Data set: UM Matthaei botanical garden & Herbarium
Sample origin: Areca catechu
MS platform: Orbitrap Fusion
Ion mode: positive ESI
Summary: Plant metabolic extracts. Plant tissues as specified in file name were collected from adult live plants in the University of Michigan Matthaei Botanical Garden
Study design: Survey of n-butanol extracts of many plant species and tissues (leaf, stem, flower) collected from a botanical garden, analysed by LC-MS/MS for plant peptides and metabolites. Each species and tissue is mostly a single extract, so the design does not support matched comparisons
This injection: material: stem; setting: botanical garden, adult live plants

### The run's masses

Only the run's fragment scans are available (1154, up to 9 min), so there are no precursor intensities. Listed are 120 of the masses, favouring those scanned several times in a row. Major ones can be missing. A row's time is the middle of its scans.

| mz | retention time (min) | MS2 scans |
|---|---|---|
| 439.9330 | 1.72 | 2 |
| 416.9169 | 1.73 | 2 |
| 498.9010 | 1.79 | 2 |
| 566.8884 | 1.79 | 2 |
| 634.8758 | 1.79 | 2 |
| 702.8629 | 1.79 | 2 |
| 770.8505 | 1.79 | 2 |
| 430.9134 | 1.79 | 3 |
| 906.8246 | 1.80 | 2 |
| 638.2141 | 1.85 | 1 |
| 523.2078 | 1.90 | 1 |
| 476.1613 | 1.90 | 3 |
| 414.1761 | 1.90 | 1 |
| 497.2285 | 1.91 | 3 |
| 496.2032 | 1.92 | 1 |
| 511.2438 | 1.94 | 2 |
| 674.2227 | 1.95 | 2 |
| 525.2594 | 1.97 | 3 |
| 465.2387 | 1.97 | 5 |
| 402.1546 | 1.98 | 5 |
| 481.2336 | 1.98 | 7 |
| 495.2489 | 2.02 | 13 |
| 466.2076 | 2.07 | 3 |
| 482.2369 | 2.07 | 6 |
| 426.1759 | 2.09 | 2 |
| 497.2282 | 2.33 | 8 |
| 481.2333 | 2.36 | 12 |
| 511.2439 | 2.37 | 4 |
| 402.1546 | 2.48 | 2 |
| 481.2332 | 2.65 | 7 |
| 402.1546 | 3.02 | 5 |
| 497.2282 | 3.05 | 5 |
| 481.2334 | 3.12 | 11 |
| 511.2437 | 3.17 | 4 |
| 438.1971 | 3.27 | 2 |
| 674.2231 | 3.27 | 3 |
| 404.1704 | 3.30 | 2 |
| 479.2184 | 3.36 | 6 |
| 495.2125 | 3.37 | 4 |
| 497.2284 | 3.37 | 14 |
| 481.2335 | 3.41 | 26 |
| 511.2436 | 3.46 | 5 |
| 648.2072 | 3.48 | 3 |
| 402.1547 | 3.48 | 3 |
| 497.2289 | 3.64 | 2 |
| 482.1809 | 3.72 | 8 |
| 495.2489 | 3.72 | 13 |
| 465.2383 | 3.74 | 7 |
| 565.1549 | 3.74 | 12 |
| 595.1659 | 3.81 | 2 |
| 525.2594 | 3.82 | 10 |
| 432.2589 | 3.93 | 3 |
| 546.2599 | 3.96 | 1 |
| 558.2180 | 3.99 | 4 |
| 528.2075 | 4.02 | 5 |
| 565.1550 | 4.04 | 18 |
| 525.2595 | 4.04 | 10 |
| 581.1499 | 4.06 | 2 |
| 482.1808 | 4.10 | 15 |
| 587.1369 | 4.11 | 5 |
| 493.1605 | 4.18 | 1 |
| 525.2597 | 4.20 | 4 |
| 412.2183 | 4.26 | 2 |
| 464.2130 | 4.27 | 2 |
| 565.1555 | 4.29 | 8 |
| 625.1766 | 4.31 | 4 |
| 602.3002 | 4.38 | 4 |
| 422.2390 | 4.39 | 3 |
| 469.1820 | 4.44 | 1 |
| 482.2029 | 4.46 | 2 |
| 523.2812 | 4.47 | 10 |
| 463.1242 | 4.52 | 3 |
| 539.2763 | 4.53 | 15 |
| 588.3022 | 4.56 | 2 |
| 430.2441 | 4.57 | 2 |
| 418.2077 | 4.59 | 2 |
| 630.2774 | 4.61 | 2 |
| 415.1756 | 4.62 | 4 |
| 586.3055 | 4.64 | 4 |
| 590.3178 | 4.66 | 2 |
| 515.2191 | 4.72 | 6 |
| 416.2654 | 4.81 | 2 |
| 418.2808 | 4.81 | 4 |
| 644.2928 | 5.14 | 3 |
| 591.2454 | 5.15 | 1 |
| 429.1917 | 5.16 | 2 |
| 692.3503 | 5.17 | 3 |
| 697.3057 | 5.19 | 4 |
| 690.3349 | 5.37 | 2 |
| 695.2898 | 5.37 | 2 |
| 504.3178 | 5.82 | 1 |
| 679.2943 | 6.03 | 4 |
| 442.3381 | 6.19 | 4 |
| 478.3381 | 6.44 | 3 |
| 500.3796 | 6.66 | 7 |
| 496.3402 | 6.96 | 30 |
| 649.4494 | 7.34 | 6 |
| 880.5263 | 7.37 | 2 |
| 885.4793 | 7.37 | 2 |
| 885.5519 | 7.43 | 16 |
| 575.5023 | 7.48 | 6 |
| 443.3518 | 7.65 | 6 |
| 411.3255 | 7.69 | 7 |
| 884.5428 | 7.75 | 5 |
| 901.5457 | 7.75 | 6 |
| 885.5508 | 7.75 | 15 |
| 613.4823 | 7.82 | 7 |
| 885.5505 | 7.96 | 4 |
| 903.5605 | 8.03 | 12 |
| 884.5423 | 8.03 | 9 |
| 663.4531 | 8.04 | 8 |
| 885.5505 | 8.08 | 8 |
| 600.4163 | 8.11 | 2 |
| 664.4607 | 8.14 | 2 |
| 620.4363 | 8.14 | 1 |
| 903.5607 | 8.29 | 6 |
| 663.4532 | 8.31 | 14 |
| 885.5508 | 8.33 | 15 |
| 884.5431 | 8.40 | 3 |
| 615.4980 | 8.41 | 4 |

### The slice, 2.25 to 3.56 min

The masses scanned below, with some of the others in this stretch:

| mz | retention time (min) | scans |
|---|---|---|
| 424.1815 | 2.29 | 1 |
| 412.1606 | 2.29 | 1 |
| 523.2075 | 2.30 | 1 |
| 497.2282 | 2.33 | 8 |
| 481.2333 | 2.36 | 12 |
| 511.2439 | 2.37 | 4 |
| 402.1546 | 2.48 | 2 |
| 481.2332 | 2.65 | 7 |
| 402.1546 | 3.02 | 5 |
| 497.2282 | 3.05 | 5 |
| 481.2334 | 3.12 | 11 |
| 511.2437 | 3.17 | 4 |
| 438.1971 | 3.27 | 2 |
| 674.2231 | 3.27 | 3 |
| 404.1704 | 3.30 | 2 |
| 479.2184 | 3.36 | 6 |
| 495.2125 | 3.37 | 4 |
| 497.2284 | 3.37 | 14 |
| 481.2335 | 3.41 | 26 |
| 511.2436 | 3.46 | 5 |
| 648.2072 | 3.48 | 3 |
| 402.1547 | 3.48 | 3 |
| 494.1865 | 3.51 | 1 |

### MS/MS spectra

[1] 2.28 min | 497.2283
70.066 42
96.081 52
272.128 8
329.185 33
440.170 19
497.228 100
Ranked ion formulas (unconfirmed): C27H33N2O7+, score 0.83. The first would be C27H32N2O7 as [M+H]+. Assuming C27H33N2O7+: assigned product ions: 440.170 C24H26NO7+, 329.185 C19H25N2O3+, 272.128 C16H18NO3+, 96.081 C6H10N+, 70.066 C4H8N+.

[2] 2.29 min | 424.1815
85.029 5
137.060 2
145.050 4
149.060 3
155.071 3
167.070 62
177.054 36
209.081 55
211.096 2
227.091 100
C17H30NO11+; most likely C17H26O11 as [M+NH4]+. No structure assigned.
Candidates for C17H26O11 [M+NH4]+, with the chance of each: COc1cc(C(O)C(O)CO)cc(OC)c1OC1OC(CO)C(O)C(O)C1O 0.15 | COc1cc(C(O)C(CO)OC2OC(CO)C(O)C(O)C2O)cc(OC)c1O 0.13 | COc1cc(C(OC2OC(CO)C(O)C(O)C2O)C(O)CO)cc(OC)c1O 0.12 | COc1cc(C(O)C(O)COC2OC(CO)C(O)C(O)C2O)cc(OC)c1O 0.03 | not listed 0.57
Assigned peaks: m/z 85.029 C4H5O2+ | m/z 167.070 C9H11O3+ | m/z 177.054 C10H9O3+ | m/z 209.081 C11H13O4+ | m/z 227.091 C11H15O5+

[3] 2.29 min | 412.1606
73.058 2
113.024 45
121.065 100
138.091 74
C19H26NO9+; most likely C19H25NO9 as [M+H]+. No structure assigned.
Assigned peaks: m/z 113.024 C5H5O3+ | m/z 121.065 C8H9O+ | m/z 138.091 C8H12NO+

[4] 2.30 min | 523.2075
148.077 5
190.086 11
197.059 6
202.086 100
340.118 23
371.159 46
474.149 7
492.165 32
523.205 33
Precursor loses CH5N to 492.165. Ranked ion formulas (unconfirmed): C20H35N4O10S+, score 0.08.

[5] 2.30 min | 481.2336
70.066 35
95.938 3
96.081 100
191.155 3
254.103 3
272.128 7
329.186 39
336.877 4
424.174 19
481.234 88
C27H33N2O6+; most likely C27H32N2O6 as [M+H]+. No structure assigned.
Assigned peaks: m/z 70.066 C4H8N+ | m/z 96.081 C6H10N+ | m/z 272.128 C16H18NO3+ | m/z 329.186 C19H25N2O3+ | m/z 424.174 C24H26NO6+ (C3H7N lost) | m/z 481.234 C27H33N2O6+ precursor

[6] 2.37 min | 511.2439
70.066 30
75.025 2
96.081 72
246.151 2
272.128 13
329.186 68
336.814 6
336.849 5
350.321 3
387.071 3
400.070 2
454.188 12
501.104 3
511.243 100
Ranked ion formulas (unconfirmed): C28H35N2O7+, score 0.54. Assuming C28H35N2O7+: assigned ions: 454.188 C25H28NO7+, 329.186 C19H25N2O3+, 272.128 C16H18NO3+, 96.081 C6H10N+, 70.066 C4H8N+.

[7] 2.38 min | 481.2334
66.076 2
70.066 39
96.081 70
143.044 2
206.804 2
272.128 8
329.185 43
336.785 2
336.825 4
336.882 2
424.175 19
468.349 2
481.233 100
C27H33N2O6+; most likely C27H32N2O6 as [M+H]+. No structure assigned.
Assigned peaks: m/z 70.066 C4H8N+ | m/z 96.081 C6H10N+ | m/z 272.128 C16H18NO3+ | m/z 329.185 C19H25N2O3+ | m/z 424.175 C24H26NO6+ (C3H7N lost) | m/z 481.233 C27H33N2O6+ precursor

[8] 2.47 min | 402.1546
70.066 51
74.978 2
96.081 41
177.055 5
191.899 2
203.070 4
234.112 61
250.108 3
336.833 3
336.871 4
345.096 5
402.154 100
Best ion formula, uncertain: C21H24NO7+.
Assigned peaks: m/z 70.066 C4H8N+ | m/z 96.081 C6H10N+ | m/z 177.055 C10H9O3+ | m/z 203.070 C12H11O3+ | m/z 234.112 C13H16NO3+ | m/z 250.108 C13H16NO4+ | m/z 345.096 C18H17O7+ (C3H7N lost) | m/z 402.154 C21H24NO7+ precursor

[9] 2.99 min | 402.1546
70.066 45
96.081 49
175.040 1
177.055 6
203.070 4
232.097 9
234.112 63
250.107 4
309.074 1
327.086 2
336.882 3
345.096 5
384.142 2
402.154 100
Best ion formula, uncertain: C21H24NO7+.
Assigned peaks: m/z 70.066 C4H8N+ | m/z 96.081 C6H10N+ | m/z 177.055 C10H9O3+ | m/z 203.070 C12H11O3+ | m/z 232.097 C13H14NO3+ | m/z 234.112 C13H16NO3+ | m/z 250.107 C13H16NO4+ | m/z 345.096 C18H17O7+ (C3H7N lost) | m/z 402.154 C21H24NO7+ precursor

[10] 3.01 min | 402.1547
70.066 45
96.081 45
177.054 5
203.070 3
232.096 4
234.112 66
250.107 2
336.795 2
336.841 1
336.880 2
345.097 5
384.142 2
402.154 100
Best ion formula, uncertain: C21H24NO7+.
Assigned peaks: m/z 70.066 C4H8N+ | m/z 96.081 C6H10N+ | m/z 177.054 C10H9O3+ | m/z 203.070 C12H11O3+ | m/z 232.096 C13H14NO3+ | m/z 234.112 C13H16NO3+ | m/z 345.097 C18H17O7+ (C3H7N lost) | m/z 402.154 C21H24NO7+ precursor

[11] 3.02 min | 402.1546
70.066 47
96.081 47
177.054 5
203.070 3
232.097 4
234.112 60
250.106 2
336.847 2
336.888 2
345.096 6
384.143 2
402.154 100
Best ion formula, uncertain: C21H24NO7+.
Assigned peaks: m/z 70.066 C4H8N+ | m/z 96.081 C6H10N+ | m/z 177.054 C10H9O3+ | m/z 203.070 C12H11O3+ | m/z 232.097 C13H14NO3+ | m/z 234.112 C13H16NO3+ | m/z 345.096 C18H17O7+ (C3H7N lost) | m/z 402.154 C21H24NO7+ precursor

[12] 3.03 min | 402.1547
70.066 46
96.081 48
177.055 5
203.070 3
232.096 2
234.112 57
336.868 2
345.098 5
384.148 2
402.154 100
Best ion formula, uncertain: C21H24NO7+.
Assigned peaks: m/z 70.066 C4H8N+ | m/z 96.081 C6H10N+ | m/z 177.055 C10H9O3+ | m/z 203.070 C12H11O3+ | m/z 232.096 C13H14NO3+ | m/z 234.112 C13H16NO3+ | m/z 345.098 C18H17O7+ (C3H7N lost) | m/z 402.154 C21H24NO7+ precursor

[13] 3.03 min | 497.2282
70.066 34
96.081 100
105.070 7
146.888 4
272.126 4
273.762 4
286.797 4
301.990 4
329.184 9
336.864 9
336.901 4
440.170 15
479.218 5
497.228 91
Ranked ion formulas (unconfirmed): C27H33N2O7+, score 0.84. The first would be C27H32N2O7 as [M+H]+. Assuming C27H33N2O7+: assigned ions: 479.218 C27H31N2O6+, 440.170 C24H26NO7+, 105.070 C8H9+, 96.081 C6H10N+, 70.066 C4H8N+.

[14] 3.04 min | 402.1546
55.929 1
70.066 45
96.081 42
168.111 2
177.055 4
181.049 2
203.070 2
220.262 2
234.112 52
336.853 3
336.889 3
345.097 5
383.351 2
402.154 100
Best ion formula, uncertain: C21H24NO7+.
Assigned peaks: m/z 70.066 C4H8N+ | m/z 96.081 C6H10N+ | m/z 177.055 C10H9O3+ | m/z 203.070 C12H11O3+ | m/z 234.112 C13H16NO3+ | m/z 345.097 C18H17O7+ (C3H7N lost) | m/z 402.154 C21H24NO7+ precursor

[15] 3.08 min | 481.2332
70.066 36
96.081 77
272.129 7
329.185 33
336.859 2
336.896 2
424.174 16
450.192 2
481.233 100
C27H33N2O6+; most likely C27H32N2O6 as [M+H]+. No structure assigned.
Assigned peaks: m/z 70.066 C4H8N+ | m/z 96.081 C6H10N+ | m/z 272.129 C16H18NO3+ | m/z 329.185 C19H25N2O3+ | m/z 424.174 C24H26NO6+ (C3H7N lost) | m/z 481.233 C27H33N2O6+ precursor

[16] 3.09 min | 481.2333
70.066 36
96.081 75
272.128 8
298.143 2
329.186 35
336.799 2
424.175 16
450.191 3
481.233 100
C27H33N2O6+; most likely C27H32N2O6 as [M+H]+. No structure assigned.
Assigned peaks: m/z 70.066 C4H8N+ | m/z 96.081 C6H10N+ | m/z 272.128 C16H18NO3+ | m/z 329.186 C19H25N2O3+ | m/z 424.175 C24H26NO6+ (C3H7N lost) | m/z 481.233 C27H33N2O6+ precursor

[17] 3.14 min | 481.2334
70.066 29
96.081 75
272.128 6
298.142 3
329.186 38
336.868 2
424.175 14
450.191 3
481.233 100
C27H33N2O6+; most likely C27H32N2O6 as [M+H]+. No structure assigned.
Assigned peaks: m/z 70.066 C4H8N+ | m/z 96.081 C6H10N+ | m/z 272.128 C16H18NO3+ | m/z 329.186 C19H25N2O3+ | m/z 424.175 C24H26NO6+ (C3H7N lost) | m/z 481.233 C27H33N2O6+ precursor

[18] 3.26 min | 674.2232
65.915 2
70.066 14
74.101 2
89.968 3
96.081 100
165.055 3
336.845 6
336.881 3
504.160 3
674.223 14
Low-mass fragments fit 96.081 C6H10N+, 70.066 C4H8N+.

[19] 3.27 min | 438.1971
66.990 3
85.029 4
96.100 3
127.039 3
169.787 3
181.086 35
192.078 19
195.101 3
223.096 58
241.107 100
C18H32NO11+; most likely C18H28O11 as [M+NH4]+. No structure assigned.
Candidates for C18H28O11 [M+NH4]+, with the chance of each: COc1cc(C(O)C(CO)OC2OC(CO)C(O)C(O)C2O)cc(OC)c1OC 0.08 | COc1cc(C(O)C(O)COC2OC(CO)C(O)C(O)C2O)cc(OC)c1OC (in silico) 0.04 | not listed 0.88
Assigned peaks: m/z 85.029 C4H5O2+ | m/z 181.086 C10H13O3+ | m/z 192.078 C11H12O3+• | m/z 223.096 C12H15O4+ | m/z 241.107 C12H17O5+

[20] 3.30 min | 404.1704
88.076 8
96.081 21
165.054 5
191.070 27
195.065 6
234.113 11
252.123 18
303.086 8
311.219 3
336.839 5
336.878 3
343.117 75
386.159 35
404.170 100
C21H26NO7+; most likely C21H25NO7 as [M+H]+. No structure assigned.
Assigned peaks: m/z 88.076 C4H10NO+ | m/z 96.081 C6H10N+ | m/z 165.054 C9H9O3+ | m/z 191.070 C11H11O3+ | m/z 195.065 C10H11O4+ | m/z 234.113 C13H16NO3+ | m/z 252.123 C13H18NO4+ | m/z 303.086 C16H15O6+ | m/z 343.117 C19H19O6+ (C2H7NO lost) | m/z 386.159 C21H24NO6+ (H2O lost) | m/z 404.170 C21H26NO7+ precursor

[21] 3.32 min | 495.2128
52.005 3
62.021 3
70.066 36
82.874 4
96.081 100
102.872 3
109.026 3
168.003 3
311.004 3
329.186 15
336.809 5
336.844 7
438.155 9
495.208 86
Low-mass fragments fit 96.081 C6H10N+, 70.066 C4H8N+. Often a marker: 70.066 (proline immonium); isomers are possible. Ranked ion formulas (unconfirmed): C27H31N2O7+, score 0.47.

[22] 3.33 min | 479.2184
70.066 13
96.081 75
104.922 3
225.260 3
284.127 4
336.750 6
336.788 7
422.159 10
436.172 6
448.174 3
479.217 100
Low-mass fragments fit 96.081 C6H10N+. Ranked ion formulas (unconfirmed): C27H31N2O6+, score 0.09.

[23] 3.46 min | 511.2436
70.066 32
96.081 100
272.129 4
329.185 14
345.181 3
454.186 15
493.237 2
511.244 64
Formula only (level 4): C28H34N2O7, [M+H]+.
Assigned peaks: m/z 70.066 C4H8N+ | m/z 96.081 C6H10N+ | m/z 329.185 C19H25N2O3+ | m/z 454.186 C25H28NO7+ (C3H7N lost) | m/z 511.244 C28H35N2O7+ precursor

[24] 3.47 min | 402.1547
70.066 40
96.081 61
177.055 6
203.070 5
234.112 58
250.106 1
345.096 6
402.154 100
Best ion formula, uncertain: C21H24NO7+.
Assigned peaks: m/z 70.066 C4H8N+ | m/z 96.081 C6H10N+ | m/z 177.055 C10H9O3+ | m/z 203.070 C12H11O3+ | m/z 234.112 C13H16NO3+ | m/z 345.096 C18H17O7+ (C3H7N lost) | m/z 402.154 C21H24NO7+ precursor

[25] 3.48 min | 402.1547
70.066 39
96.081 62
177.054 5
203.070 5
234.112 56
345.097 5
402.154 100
Best ion formula, uncertain: C21H24NO7+.
Assigned peaks: m/z 70.066 C4H8N+ | m/z 96.081 C6H10N+ | m/z 177.054 C10H9O3+ | m/z 203.070 C12H11O3+ | m/z 234.112 C13H16NO3+ | m/z 345.097 C18H17O7+ (C3H7N lost) | m/z 402.154 C21H24NO7+ precursor

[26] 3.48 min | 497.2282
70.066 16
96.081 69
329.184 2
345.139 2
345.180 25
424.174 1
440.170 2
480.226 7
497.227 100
Low-mass fragments fit 96.081 C6H10N+, 70.066 C4H8N+. Often a marker: 70.066 (proline immonium); isomers are possible.

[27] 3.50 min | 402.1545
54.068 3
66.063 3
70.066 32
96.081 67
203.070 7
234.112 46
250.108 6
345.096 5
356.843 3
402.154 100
Best ion formula, uncertain: C21H24NO7+.
Assigned peaks: m/z 70.066 C4H8N+ | m/z 96.081 C6H10N+ | m/z 203.070 C12H11O3+ | m/z 234.112 C13H16NO3+ | m/z 250.108 C13H16NO4+ | m/z 345.096 C18H17O7+ (C3H7N lost) | m/z 402.154 C21H24NO7+ precursor

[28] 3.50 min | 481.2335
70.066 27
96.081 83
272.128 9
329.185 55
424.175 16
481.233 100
C27H33N2O6+; most likely C27H32N2O6 as [M+H]+. No structure assigned.
Assigned peaks: m/z 70.066 C4H8N+ | m/z 96.081 C6H10N+ | m/z 272.128 C16H18NO3+ | m/z 329.185 C19H25N2O3+ | m/z 424.175 C24H26NO6+ (C3H7N lost) | m/z 481.233 C27H33N2O6+ precursor

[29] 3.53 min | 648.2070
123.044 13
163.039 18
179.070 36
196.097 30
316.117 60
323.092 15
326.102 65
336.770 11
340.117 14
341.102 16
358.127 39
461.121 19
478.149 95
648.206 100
C34H34NO12+; most likely C34H33NO12 as [M+H]+. No structure assigned.
Assigned peaks: m/z 123.044 C7H7O2+ | m/z 163.039 C9H7O3+ | m/z 179.070 C10H11O3+ | m/z 196.097 C10H14NO3+ | m/z 316.117 C17H18NO5+ | m/z 323.092 C19H15O5+ | m/z 326.102 C18H16NO5+ | m/z 340.117 C19H18NO5+ | m/z 341.102 C19H17O6+ | m/z 358.127 C16H22O9+• | m/z 478.149 C26H24NO8+ | m/z 648.206 C34H34NO12+ precursor

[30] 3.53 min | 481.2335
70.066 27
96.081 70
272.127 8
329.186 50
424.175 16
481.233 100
C27H33N2O6+; most likely C27H32N2O6 as [M+H]+. No structure assigned.
Assigned peaks: m/z 70.066 C4H8N+ | m/z 96.081 C6H10N+ | m/z 272.127 C16H18NO3+ | m/z 329.186 C19H25N2O3+ | m/z 424.175 C24H26NO6+ (C3H7N lost) | m/z 481.233 C27H33N2O6+ precursor

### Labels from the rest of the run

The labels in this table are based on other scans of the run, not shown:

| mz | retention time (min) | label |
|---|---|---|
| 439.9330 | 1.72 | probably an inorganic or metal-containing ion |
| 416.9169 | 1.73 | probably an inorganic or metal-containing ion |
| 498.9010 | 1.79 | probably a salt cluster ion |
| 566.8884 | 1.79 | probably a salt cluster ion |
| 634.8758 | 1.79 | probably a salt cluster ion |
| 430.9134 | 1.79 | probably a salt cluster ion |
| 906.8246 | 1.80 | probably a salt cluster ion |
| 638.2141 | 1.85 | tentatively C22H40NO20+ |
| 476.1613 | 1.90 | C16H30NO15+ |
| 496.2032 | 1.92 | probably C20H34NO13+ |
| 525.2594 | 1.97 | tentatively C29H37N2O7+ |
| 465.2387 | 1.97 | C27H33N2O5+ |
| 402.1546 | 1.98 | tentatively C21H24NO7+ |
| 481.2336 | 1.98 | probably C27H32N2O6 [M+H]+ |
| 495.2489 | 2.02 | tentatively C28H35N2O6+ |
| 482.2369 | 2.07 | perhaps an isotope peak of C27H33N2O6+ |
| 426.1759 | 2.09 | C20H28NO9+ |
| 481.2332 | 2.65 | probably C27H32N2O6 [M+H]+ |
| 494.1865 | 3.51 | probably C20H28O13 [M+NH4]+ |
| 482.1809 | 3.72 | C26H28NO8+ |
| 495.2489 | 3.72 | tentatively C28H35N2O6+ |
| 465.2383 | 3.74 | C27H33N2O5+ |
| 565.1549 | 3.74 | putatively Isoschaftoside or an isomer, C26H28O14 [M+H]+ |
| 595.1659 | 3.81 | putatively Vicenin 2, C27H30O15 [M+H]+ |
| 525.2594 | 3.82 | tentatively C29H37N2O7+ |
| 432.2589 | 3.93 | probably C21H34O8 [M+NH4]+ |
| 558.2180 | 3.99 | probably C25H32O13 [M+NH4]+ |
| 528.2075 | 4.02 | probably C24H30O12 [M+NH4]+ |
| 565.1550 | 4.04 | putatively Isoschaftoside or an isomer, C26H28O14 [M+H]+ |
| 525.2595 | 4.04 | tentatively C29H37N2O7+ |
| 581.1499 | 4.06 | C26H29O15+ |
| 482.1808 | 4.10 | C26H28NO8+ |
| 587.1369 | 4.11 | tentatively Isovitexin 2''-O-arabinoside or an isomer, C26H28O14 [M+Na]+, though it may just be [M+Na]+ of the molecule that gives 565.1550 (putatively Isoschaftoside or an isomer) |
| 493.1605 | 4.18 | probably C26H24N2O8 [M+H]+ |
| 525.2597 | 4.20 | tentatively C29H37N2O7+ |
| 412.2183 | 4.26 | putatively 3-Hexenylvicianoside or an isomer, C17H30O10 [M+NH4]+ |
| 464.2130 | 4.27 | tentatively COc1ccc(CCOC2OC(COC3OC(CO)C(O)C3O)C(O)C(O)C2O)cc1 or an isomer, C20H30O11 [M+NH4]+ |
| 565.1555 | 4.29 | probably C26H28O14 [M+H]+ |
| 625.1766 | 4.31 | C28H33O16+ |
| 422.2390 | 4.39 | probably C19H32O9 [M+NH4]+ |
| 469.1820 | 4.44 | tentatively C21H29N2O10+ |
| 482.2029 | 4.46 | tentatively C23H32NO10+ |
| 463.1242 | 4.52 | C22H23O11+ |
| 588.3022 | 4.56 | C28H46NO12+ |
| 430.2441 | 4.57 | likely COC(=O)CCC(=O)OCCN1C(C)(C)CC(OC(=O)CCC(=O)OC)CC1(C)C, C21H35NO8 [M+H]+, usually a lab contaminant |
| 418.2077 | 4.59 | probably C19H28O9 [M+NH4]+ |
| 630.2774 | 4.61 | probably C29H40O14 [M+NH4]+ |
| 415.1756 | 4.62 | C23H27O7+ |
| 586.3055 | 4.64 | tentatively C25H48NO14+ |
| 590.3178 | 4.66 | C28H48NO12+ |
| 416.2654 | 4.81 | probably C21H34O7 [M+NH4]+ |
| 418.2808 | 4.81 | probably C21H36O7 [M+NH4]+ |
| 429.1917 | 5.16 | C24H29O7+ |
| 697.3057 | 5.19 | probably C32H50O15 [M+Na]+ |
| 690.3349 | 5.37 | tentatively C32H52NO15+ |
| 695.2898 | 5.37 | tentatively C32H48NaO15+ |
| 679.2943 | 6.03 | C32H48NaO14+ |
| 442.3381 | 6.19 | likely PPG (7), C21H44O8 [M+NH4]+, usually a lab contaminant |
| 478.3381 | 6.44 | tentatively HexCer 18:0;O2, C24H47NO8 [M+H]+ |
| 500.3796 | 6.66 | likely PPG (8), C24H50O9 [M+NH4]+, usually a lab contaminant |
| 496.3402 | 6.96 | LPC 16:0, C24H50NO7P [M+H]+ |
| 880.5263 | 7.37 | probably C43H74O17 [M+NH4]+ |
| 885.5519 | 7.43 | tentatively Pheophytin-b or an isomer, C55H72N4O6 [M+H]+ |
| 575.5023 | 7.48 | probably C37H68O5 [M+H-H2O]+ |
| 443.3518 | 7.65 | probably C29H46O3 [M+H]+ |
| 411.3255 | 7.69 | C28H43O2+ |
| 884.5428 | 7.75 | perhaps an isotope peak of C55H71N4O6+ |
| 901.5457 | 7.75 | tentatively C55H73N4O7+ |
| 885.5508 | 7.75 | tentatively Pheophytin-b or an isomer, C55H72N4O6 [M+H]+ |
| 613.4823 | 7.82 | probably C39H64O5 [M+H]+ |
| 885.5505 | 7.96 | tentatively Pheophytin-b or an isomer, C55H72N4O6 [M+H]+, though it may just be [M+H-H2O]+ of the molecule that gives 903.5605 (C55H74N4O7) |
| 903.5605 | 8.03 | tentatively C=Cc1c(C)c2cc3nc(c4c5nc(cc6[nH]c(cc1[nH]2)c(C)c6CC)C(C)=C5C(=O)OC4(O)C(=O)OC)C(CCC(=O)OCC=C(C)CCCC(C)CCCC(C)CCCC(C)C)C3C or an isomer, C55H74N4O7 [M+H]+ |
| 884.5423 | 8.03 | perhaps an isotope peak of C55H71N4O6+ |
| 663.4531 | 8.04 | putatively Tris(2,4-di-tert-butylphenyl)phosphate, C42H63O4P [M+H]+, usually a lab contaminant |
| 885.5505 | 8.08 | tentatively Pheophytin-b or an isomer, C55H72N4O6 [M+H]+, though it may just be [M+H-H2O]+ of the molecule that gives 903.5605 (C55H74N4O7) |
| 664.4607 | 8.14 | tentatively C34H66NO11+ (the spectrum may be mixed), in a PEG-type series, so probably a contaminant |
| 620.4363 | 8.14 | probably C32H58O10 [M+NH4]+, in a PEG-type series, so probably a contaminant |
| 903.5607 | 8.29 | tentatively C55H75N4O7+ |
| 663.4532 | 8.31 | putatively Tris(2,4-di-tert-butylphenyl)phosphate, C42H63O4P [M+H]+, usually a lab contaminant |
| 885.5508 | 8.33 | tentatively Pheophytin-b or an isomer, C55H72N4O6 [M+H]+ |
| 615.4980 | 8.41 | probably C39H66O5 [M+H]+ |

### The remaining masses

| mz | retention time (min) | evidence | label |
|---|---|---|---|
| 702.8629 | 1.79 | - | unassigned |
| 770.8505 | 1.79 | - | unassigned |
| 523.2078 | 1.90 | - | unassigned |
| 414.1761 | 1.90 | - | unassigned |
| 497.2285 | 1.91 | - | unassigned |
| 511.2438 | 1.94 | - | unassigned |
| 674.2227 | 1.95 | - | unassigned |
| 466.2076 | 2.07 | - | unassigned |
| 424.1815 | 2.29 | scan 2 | probably C17H26O11 [M+NH4]+ |
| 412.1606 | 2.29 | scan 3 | probably C19H25NO9 [M+H]+ |
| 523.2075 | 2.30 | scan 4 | unassigned |
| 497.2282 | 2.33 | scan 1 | unassigned |
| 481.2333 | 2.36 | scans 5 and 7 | probably C27H32N2O6 [M+H]+ |
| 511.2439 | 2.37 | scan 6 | unassigned |
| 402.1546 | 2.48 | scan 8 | tentatively C21H24NO7+ |
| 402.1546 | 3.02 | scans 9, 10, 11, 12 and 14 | tentatively C21H24NO7+ |
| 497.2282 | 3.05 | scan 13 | unassigned |
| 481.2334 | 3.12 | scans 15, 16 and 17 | probably C27H32N2O6 [M+H]+ |
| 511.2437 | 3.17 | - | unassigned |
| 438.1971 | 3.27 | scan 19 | probably C18H28O11 [M+NH4]+ |
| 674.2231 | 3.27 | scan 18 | unassigned |
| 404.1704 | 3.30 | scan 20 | probably C21H25NO7 [M+H]+ |
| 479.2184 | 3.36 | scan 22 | unassigned |
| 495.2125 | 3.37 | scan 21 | unassigned |
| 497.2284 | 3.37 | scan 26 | unassigned |
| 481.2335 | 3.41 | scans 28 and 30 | probably C27H32N2O6 [M+H]+ |
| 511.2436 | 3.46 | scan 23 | probably C28H34N2O7 [M+H]+ |
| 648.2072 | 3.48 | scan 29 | probably C34H33NO12 [M+H]+ |
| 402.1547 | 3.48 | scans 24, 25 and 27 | tentatively C21H24NO7+ |
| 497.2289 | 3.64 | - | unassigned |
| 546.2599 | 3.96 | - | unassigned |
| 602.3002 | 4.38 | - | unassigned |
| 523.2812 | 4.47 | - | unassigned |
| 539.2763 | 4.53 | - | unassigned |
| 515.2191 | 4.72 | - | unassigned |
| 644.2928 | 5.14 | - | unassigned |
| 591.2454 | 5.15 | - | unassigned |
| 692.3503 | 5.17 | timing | probably [M+NH4]+ of the molecule that gives 697.3057 (C32H50O15) |
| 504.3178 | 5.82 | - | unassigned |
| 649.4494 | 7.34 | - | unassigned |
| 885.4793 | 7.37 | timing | probably [M+Na]+ of the molecule that gives 880.5263 (C43H74O17) |
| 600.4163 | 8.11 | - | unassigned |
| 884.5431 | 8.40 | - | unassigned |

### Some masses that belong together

- At 5.19 min, 2 masses probably come from one molecule, C32H50O15: 697.3057 [M+Na]+ and 692.3503 [M+NH4]+.
- At 7.37 min, 2 masses probably come from one molecule, C43H74O17: 880.5263 [M+NH4]+ and 885.4793 [M+Na]+.